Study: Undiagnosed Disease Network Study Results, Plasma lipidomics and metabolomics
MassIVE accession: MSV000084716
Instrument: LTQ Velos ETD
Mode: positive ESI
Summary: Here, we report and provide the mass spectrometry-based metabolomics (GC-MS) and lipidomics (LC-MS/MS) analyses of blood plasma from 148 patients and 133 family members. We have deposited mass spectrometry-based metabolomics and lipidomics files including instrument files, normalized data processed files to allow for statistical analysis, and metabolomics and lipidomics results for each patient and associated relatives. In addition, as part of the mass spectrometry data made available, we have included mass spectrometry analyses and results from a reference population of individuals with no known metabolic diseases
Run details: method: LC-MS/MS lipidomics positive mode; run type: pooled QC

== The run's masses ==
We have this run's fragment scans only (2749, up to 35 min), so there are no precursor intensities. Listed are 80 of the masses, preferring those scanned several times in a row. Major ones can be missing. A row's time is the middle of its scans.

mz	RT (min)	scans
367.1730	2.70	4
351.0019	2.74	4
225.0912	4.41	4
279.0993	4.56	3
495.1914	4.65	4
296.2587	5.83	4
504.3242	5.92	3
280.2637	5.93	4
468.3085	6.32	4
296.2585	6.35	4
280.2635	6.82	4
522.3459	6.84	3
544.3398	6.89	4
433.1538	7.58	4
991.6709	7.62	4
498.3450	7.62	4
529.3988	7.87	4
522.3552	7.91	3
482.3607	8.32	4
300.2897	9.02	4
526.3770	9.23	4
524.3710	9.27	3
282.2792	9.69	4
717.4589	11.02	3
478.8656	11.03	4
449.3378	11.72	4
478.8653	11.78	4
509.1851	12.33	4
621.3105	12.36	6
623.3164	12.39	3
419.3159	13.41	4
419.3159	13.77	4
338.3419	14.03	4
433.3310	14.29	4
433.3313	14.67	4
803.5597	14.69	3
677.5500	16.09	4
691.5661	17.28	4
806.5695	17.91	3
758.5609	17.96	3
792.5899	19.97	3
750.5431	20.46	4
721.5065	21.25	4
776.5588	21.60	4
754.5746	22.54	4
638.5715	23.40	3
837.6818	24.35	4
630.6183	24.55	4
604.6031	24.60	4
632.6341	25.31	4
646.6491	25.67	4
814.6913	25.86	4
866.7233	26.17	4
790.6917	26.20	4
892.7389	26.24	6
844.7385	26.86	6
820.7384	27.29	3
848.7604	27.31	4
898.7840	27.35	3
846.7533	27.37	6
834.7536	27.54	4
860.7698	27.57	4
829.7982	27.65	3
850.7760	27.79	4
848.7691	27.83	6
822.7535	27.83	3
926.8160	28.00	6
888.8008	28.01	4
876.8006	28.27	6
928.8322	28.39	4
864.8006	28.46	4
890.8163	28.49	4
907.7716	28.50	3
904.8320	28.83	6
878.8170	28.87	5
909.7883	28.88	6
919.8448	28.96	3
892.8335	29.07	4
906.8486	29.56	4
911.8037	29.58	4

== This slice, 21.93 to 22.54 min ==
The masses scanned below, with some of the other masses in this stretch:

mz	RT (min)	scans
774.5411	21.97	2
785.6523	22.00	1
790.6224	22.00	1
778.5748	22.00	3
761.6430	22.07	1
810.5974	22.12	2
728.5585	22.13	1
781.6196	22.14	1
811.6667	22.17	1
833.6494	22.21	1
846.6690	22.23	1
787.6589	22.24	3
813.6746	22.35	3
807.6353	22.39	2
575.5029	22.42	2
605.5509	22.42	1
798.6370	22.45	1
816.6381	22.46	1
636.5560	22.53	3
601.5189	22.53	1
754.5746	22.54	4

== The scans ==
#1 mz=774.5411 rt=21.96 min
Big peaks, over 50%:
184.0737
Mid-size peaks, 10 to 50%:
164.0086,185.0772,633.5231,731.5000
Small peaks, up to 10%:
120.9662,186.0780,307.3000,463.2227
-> Best ion formula, uncertain: C43H78NNaO7P+. This scan alone may not settle the call.
Fragment ions:
  164.0086 C2H8NNaO4P+
  307.3000 C21H39O+
  463.2227 C23H37NaO6P+
  731.5000 C41H73NaO7P+

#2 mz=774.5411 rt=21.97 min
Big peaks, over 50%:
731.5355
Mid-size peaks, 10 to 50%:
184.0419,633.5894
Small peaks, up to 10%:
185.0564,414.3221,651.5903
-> Probably PE O-38:5, C43H78NO7P, as [M+Na]+. This scan alone may not settle the call.
Fragment ions:
  731.5355 C42H77NaO6P+

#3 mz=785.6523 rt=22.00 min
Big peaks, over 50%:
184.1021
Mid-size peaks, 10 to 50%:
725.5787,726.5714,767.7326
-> Probably SM 40:2;O2, C45H89N2O6P, as [M+H]+.

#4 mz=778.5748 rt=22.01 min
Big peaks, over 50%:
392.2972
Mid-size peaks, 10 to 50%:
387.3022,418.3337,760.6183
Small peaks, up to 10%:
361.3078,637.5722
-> The ion is C45H81NO7P+. This scan alone may not settle the call.

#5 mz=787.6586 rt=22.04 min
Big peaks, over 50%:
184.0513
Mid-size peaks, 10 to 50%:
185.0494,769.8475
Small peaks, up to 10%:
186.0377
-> Tentatively the lipid SM 40:2;O2 (C45H89N2O6P, [M+H]+). The selected precursor is its M+2 isotope peak.

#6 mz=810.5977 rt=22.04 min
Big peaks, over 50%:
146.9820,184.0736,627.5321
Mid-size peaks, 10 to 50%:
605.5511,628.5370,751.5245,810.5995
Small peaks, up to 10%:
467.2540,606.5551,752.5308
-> The ion is C44H86NNaO8P+. This scan alone may not settle the call.
Fragment ions:
  146.9820 C2H5NaO4P+
  467.2540 C23H41NaO6P+
  605.5511 C39H73O4+
  751.5245 C41H77NaO8P+
  810.5995 C44H86NNaO8P+ precursor

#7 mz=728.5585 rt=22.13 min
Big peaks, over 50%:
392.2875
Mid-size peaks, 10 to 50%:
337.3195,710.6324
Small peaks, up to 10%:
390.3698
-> Best ion formula, uncertain: C41H79NO7P+. This scan alone may not settle the call.

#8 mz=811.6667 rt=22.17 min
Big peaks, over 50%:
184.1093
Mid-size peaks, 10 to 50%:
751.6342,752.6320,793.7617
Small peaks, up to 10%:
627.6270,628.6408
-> Ion C47H92N2O6P+, likely [M+H]+ of C47H91N2O6P; structure open. This scan alone may not settle the call.
Fragment ions:
  184.1093 C6H19NO3P+
  751.6342 C46H88O5P+
  752.6320 C45H87NO5P+

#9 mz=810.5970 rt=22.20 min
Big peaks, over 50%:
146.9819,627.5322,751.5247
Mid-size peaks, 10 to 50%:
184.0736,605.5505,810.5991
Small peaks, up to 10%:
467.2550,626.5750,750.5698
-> Best ion formula, uncertain: C44H86NNaO8P+. This scan alone may not settle the call.
Fragment ions:
  146.9819 C2H5NaO4P+
  751.5247 C41H77NaO8P+
  810.5991 C44H86NNaO8P+ precursor

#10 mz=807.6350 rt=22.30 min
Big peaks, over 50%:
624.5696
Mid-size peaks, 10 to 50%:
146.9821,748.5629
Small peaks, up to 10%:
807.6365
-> Tentatively the lipid SM 40:2;O2 (C45H89N2O6P, [M+Na]+).
Fragment ions:
  146.9821 C2H5NaO4P+
  748.5629 C42H80NNaO6P+
  807.6365 C45H89N2NaO6P+ precursor

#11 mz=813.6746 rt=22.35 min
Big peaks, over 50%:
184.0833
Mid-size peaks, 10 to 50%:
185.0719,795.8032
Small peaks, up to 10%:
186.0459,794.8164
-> Best ion formula, uncertain: C47H92N2O6P+. The selected precursor is its M+2 isotope peak.

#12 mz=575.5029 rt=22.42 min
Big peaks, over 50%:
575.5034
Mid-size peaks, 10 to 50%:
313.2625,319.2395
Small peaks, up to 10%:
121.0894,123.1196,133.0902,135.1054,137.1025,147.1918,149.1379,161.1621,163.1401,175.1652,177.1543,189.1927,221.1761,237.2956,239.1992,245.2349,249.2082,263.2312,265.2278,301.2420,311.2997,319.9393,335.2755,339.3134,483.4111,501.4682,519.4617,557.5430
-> Best ion formula, uncertain: C37H67O4+. This scan alone may not settle the call.

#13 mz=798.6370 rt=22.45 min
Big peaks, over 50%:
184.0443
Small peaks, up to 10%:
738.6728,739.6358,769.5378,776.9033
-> Best ion formula, uncertain: C46H89NO7P+. This scan alone may not settle the call.

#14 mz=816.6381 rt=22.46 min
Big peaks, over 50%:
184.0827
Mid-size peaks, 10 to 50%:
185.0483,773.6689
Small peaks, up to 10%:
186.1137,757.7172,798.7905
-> Best ion formula, uncertain: C46H89NO8P+. The selected precursor is its M+2 isotope peak.

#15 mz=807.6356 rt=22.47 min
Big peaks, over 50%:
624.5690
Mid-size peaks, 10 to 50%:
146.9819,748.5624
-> Tentatively the lipid SM 40:2;O2 (C45H89N2O6P, [M+Na]+).
Fragment ions:
  146.9819 C2H5NaO4P+
  748.5624 C42H80NNaO6P+

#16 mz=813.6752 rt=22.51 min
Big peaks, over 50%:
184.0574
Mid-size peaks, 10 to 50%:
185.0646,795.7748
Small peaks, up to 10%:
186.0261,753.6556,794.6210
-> Best ion formula, uncertain: C47H92N2O6P+. The selected precursor is its M+2 isotope peak.

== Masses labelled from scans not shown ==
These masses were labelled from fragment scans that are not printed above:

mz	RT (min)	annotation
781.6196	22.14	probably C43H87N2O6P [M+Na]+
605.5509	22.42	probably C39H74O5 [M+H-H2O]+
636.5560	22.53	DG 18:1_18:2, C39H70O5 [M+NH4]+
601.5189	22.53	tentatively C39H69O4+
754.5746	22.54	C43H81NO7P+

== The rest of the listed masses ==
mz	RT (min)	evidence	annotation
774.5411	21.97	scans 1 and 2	likely PE O-38:5, C43H78NO7P [M+Na]+
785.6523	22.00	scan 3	likely SM 40:2;O2, C45H89N2O6P [M+H]+
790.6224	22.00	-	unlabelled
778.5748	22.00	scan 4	probably C45H81NO7P+
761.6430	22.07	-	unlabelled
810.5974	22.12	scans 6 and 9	probably C44H86NNaO8P+
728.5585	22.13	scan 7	tentatively C41H79NO7P+
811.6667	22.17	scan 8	probably C47H91N2O6P [M+H]+
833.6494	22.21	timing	probably [M+Na]+ of the molecule that gives 811.6667 (C47H91N2O6P)
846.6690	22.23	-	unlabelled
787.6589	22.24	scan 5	perhaps an isotope peak of C45H90N2O6P+
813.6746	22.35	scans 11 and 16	perhaps an isotope peak of C47H92N2O6P+
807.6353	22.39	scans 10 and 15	tentatively SM 40:2;O2, C45H89N2O6P [M+Na]+
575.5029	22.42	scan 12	tentatively C37H67O4+
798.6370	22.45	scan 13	tentatively C46H89NO7P+
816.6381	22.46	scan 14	perhaps an isotope peak of C46H89NO8P+

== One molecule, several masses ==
- At 22.17 min, 2 masses probably come from one molecule, C47H91N2O6P: 811.6667 [M+H]+ and 833.6494 [M+Na]+.